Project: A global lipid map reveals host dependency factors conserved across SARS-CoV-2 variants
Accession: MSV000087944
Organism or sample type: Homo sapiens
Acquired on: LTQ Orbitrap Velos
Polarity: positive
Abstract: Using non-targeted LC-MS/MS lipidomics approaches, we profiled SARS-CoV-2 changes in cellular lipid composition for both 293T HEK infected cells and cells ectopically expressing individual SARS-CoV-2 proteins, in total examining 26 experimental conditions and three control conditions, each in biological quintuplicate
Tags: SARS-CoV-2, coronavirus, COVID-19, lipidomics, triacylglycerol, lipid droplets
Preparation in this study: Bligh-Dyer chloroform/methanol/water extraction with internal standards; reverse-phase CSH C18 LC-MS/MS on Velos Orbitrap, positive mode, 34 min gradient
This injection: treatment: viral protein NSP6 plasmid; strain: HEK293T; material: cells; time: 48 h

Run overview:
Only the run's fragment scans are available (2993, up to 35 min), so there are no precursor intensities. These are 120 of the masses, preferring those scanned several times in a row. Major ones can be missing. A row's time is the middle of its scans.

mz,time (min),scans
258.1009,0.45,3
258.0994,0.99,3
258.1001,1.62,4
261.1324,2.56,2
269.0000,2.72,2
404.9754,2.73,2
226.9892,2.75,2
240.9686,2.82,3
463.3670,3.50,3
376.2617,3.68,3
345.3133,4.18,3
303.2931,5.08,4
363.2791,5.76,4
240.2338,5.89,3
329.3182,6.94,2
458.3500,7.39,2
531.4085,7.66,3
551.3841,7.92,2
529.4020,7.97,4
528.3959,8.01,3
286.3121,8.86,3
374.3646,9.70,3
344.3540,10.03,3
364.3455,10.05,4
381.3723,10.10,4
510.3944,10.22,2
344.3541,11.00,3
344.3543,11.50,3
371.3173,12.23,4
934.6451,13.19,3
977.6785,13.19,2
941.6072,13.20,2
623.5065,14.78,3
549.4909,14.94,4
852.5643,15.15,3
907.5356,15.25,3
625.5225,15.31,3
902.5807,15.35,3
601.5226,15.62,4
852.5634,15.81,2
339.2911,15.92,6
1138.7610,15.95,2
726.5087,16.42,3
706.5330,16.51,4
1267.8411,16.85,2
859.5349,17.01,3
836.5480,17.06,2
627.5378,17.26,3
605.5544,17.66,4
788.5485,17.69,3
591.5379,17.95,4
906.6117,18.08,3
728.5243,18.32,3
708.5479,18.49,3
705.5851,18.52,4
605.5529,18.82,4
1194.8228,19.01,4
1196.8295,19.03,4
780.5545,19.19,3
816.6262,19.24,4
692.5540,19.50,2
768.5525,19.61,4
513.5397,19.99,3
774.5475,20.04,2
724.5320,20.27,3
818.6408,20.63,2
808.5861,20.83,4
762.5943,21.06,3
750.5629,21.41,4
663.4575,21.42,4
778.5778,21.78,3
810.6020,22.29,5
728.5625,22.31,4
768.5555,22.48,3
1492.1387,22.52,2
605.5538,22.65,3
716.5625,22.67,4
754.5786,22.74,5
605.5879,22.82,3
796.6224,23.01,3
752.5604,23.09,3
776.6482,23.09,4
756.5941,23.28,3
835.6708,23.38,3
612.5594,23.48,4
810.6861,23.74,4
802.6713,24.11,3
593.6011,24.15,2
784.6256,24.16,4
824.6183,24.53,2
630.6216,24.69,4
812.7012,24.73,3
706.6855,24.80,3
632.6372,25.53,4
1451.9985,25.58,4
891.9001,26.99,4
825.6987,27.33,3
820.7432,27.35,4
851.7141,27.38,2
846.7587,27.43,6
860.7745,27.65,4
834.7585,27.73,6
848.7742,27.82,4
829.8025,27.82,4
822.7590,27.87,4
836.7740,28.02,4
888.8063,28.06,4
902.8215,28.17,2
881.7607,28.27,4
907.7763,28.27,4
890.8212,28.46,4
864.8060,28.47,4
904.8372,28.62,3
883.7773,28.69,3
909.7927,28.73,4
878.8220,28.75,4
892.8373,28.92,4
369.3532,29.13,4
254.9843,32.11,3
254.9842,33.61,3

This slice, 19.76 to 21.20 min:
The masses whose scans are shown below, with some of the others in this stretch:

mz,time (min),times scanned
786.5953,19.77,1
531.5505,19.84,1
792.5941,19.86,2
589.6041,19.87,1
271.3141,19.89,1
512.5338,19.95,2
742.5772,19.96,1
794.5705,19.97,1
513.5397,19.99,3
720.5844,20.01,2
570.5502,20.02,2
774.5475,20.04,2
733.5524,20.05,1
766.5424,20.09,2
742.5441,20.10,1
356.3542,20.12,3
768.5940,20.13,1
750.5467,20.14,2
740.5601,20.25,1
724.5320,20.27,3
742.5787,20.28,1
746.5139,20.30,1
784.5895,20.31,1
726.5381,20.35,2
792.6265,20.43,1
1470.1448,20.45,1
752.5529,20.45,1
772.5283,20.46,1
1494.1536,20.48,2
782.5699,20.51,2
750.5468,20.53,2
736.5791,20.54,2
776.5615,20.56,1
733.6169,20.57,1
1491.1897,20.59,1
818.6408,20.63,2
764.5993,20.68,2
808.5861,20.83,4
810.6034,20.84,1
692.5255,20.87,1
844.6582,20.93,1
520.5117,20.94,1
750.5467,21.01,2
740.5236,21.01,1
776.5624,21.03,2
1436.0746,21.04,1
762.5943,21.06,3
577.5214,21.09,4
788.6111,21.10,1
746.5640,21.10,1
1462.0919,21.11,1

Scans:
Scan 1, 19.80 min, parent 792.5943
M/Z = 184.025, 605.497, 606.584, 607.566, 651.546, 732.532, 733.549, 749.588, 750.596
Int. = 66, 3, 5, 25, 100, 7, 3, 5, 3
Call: Ion formula probably C46H83NO7P+. This scan alone may not settle the call.

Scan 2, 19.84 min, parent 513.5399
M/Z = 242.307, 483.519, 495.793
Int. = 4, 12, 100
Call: Reads as inorganic or metal-containing ion.

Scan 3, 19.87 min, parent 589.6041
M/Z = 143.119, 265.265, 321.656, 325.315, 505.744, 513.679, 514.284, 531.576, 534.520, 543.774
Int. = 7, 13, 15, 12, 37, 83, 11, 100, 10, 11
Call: Reads as inorganic or metal-containing ion.

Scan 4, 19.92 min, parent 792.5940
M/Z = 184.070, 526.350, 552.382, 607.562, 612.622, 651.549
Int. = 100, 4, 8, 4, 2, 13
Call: Ion formula probably C46H83NO7P+.

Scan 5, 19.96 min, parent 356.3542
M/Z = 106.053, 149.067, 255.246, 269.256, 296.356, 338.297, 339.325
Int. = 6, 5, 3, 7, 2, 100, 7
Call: The ion is C22H46NO2+. This scan alone may not settle the call. Much of the strong signal is not assigned to this ion.

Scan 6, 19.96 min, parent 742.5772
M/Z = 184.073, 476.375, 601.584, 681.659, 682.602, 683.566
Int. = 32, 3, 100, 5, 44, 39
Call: Ion formula probably C42H81NO7P+. This scan alone may not settle the call.
Peaks: 601.584: C40H75NO2+•

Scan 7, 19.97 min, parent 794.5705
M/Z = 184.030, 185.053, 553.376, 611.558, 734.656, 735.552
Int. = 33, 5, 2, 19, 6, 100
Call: Ion formula probably C43H82NNaO8P+. This ion alone may not settle the call.

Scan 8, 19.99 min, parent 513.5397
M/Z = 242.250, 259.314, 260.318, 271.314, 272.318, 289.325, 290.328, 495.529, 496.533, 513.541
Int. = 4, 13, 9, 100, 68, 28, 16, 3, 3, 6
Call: Reads as inorganic or metal-containing ion. This scan alone may not settle the call.

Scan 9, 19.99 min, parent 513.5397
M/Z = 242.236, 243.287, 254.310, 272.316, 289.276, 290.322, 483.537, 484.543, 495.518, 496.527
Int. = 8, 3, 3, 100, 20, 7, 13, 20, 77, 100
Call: Reads as inorganic or metal-containing ion. This scan alone may not settle the call.

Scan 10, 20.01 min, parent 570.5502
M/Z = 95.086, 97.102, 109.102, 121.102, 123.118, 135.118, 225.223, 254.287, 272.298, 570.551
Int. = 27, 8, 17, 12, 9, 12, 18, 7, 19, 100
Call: Low-mass fragments fit 135.118 C10H15+, 123.118 C9H15+, 121.102 C9H13+, 109.102 C8H13+, 97.102 C7H13+, 95.086 C7H11+. No formula scored well. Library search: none.

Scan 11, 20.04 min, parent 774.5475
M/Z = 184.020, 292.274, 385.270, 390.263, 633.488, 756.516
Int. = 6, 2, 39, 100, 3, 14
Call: Ion formula probably C45H77NO7P+.

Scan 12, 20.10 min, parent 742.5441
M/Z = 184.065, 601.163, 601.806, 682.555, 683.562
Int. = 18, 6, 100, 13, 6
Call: Ion formula probably C41H77NO8P+. This scan alone may not settle the call. Much of the strong signal is not assigned to this ion.

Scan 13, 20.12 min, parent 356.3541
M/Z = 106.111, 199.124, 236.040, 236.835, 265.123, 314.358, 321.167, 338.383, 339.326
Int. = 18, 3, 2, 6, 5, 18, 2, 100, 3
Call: The ion is C22H46NO2+. This scan alone may not settle the call. Much of the strong signal is not assigned to this ion.

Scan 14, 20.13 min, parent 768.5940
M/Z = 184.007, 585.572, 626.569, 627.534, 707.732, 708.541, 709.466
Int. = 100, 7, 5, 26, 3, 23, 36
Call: Ion formula probably C44H83NO7P+.

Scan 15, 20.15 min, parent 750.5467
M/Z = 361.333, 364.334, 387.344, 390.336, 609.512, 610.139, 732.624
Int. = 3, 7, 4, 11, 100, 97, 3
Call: Ion formula probably C43H77NO7P+.

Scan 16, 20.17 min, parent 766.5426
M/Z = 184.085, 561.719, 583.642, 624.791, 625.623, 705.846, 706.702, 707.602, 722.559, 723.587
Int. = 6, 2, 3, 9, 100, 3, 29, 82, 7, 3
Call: Ion formula probably C43H77NO8P+. Much of the strong signal is not assigned to this ion.

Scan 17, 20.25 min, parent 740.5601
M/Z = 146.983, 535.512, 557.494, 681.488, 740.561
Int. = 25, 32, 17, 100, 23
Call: A weak lead: PC O-32:1, C40H80NO7P, [M+Na]+.
Peaks: 146.983: C2H5NaO4P+; 535.512: C35H67O3+; 681.488: C37H71NaO7P+ loss of C3H9N; 740.561: C40H80NNaO7P+ precursor

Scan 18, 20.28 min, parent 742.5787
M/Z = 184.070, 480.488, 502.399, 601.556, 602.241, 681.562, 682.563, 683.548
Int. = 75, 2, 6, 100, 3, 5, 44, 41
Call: Ion formula probably C42H81NO7P+. This scan alone may not settle the call.

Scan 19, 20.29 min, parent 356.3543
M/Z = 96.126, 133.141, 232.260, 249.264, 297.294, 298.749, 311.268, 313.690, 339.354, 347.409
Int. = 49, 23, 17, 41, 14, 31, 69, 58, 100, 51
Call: Ion formula probably C22H46NO2+. Much of the strong signal is not assigned to this ion.

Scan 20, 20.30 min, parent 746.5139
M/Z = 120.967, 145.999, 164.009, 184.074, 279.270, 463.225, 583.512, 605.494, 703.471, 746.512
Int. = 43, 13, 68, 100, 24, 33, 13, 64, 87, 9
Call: Ion formula probably C41H74NNaO7P+. Class: Glycerophospholipids. This scan alone may not settle the call.
Peaks: 145.999: C2H6NNaO3P+; 164.009: C2H8NNaO4P+; 279.270: C19H35O+; 463.225: C23H37NaO6P+; 583.512: C39H67O3+; 703.471: C39H69NaO7P+ loss of C2H5N; 746.512: C41H74NNaO7P+ precursor

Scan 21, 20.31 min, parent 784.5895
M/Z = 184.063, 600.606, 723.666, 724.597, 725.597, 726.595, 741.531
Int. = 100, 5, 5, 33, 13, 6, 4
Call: Ion formula probably C44H83NO8P+. This scan alone may not settle the call. Much of the strong signal is not assigned to this ion.

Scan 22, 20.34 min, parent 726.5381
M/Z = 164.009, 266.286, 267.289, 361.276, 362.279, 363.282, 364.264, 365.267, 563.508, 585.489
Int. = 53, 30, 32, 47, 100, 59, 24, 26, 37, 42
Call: Ion formula probably C41H75NO7P+. What was isolated is the M+2 isotope of that ion.

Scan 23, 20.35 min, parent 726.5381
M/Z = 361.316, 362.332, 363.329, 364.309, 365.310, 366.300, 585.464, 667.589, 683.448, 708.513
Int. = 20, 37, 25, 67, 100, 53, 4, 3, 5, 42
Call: Ion formula probably C41H75NO7P+. What was isolated is the M+2 isotope of that ion.

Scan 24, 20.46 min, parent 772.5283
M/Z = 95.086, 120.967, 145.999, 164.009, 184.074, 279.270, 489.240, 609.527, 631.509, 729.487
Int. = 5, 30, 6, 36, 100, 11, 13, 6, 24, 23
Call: Ion formula probably C43H76NNaO7P+. Class: Glycerophospholipids.
Peaks: 95.086: C7H11+; 145.999: C2H6NNaO3P+; 164.009: C2H8NNaO4P+; 279.270: C19H35O+; 489.240: C25H39NaO6P+; 631.509: C41H68NaO3+; 729.487: C41H71NaO7P+ loss of C2H5N

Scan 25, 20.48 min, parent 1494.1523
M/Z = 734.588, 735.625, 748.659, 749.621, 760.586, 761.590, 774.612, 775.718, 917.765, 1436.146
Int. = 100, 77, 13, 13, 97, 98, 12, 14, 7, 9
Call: Ion formula probably C80H164N2NaO16P2+. This ion alone may not settle the call. Much of the strong signal is not assigned to this ion.

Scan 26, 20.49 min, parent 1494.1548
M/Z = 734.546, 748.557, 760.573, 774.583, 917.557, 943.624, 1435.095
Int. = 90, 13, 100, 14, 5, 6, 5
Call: Ion formula probably C80H164N2NaO16P2+. This ion alone may not settle the call. Much of the strong signal is not assigned to this ion.

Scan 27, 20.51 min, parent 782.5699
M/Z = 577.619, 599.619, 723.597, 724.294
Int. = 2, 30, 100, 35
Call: Ion formula probably C42H82NNaO8P+. This scan alone may not settle the call.

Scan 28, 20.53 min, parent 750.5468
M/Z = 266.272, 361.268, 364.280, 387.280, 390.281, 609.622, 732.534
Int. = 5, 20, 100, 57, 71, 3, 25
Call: Ion formula probably C43H77NO7P+. Class: Glycerophospholipids. This scan alone may not settle the call.
Peaks: 387.280: C24H37NO3+•; 390.281: C27H36NO+; 732.534: C43H75NO6P+ loss of H2O

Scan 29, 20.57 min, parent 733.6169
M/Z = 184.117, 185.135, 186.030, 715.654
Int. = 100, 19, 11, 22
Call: Ion formula probably C41H84N2O6P+. What was isolated is the M+2 isotope of that ion.

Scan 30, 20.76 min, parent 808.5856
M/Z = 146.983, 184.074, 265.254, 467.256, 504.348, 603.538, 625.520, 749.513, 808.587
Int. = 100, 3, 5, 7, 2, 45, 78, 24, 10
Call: The ion is C44H84NNaO8P+. Class: Glycerophospholipids.
Peaks: 146.983: C2H5NaO4P+; 265.254: C18H33O+; 467.256: C23H41NaO6P+; 603.538: C39H71O4+; 749.513: C41H75NaO8P+ loss of C3H9N; 808.587: C44H84NNaO8P+ precursor

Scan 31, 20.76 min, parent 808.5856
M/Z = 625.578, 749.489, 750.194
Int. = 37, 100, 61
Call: Ion formula probably C44H84NNaO8P+. This scan alone may not settle the call. Much of the strong signal is not assigned to this ion.

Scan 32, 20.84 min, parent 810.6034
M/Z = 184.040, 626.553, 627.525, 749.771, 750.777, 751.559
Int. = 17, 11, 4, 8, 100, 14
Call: The ion is C46H85NO8P+. This scan alone may not settle the call. Much of the strong signal is not assigned to this ion.

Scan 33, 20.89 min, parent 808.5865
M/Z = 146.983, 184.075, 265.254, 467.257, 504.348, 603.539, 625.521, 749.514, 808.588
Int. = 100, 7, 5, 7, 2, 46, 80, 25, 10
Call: Ion formula probably C44H84NNaO8P+. Class: Glycerophospholipids. This scan alone may not settle the call.
Peaks: 146.983: C2H5NaO4P+; 265.254: C18H33O+; 467.257: C23H41NaO6P+; 603.539: C39H71O4+; 749.514: C41H75NaO8P+ loss of C3H9N; 808.588: C44H84NNaO8P+ precursor

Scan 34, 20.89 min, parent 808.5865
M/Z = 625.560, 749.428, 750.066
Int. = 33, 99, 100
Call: Ion formula probably C44H84NNaO8P+. Much of the strong signal is not assigned to this ion.

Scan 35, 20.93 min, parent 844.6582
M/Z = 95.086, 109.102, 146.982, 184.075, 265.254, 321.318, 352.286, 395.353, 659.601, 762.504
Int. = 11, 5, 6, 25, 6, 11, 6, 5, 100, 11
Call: Low-mass fragments fit 109.102 C8H13+, 95.086 C7H11+. No formula scored well. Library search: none.

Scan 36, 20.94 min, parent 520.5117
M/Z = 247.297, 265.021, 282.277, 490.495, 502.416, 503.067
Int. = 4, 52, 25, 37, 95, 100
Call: Ion formula probably C34H66NO2+. Much of the strong signal is not assigned to this ion.

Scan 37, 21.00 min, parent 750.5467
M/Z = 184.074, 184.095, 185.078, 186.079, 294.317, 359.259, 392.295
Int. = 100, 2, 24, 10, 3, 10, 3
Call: Ion formula probably C43H77NO7P+. Class: Glycerophospholipids.
Peaks: 184.074: C5H15NO4P+; 359.259: C23H35O3+

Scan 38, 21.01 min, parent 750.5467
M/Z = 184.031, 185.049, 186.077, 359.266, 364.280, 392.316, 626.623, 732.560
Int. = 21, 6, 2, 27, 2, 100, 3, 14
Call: Ion formula probably C43H77NO7P+. This scan alone may not settle the call.

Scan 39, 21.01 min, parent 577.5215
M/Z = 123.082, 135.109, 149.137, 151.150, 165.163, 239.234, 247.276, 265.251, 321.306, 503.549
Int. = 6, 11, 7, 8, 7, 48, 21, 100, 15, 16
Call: Ion formula probably C37H69O4+. Much of the strong signal is not assigned to this ion.

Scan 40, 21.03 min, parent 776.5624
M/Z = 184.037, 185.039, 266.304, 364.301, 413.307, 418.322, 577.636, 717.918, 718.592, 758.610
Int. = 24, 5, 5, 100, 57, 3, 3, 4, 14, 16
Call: Ion formula probably C45H79NO7P+. Class: Glycerophospholipids.
Peaks: 184.037: C4H11NO5P+; 413.307: C27H41O3+

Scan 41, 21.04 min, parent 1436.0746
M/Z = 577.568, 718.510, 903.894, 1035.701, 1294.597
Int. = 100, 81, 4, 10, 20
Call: Ion formula probably C78H153N2O16P2+. This ion alone may not settle the call. Much of the strong signal is not assigned to this ion.

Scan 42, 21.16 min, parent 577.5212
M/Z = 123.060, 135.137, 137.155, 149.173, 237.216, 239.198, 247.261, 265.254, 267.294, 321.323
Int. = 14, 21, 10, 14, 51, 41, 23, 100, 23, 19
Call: Ion formula probably C37H69O4+. Much of the strong signal is not assigned to this ion.

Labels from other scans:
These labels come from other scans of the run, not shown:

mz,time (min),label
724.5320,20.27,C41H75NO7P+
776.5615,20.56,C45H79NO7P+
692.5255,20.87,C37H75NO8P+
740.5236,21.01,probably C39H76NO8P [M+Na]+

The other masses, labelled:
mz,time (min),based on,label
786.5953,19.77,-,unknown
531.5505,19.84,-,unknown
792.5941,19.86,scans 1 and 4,tentatively C46H83NO7P+
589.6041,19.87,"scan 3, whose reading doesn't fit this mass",unknown
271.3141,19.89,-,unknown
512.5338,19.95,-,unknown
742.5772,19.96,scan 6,tentatively C42H81NO7P+
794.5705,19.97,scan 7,tentatively C43H82NNaO8P+
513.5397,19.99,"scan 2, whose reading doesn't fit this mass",unknown
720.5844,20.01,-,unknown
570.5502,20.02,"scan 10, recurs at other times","unknown (perhaps background, or a peak's tail)"
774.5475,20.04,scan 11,tentatively C45H77NO7P+
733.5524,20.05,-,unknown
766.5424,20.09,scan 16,tentatively C43H77NO8P+ (the spectrum may be mixed)
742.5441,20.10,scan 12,tentatively C41H77NO8P+ (the spectrum may be mixed)
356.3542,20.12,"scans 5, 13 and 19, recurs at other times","probably C22H46NO2+ (the spectrum may be mixed) (perhaps background, or a peak's tail)"
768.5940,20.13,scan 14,tentatively C44H83NO7P+
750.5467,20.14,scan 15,tentatively C43H77NO7P+
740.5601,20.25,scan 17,"tentatively PC O-32:1, C40H80NO7P [M+Na]+"
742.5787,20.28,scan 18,tentatively C42H81NO7P+
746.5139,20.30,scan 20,tentatively C41H74NNaO7P+
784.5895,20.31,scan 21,tentatively C44H83NO8P+ (the spectrum may be mixed)
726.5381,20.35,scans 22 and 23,perhaps an isotope peak of C41H75NO7P+
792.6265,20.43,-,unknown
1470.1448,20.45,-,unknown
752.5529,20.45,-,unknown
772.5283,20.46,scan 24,tentatively C43H76NNaO7P+
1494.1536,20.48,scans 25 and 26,tentatively C80H164N2NaO16P2+ (the spectrum may be mixed)
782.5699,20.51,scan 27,tentatively C42H82NNaO8P+
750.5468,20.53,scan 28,tentatively C43H77NO7P+
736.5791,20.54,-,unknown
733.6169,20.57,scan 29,perhaps an isotope peak of C41H84N2O6P+
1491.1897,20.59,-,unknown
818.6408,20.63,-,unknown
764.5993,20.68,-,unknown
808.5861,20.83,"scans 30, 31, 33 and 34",C44H84NNaO8P+
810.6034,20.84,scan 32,probably C46H85NO8P+ (the spectrum may be mixed)
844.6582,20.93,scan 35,unknown
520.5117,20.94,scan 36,tentatively C34H66NO2+ (the spectrum may be mixed)
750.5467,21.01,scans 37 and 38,tentatively C43H77NO7P+
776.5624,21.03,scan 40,tentatively C45H79NO7P+
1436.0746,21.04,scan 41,tentatively C78H153N2O16P2+ (the spectrum may be mixed)
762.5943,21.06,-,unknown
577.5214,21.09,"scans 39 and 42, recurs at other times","tentatively C37H69O4+ (the spectrum may be mixed) (perhaps background, or a peak's tail)"
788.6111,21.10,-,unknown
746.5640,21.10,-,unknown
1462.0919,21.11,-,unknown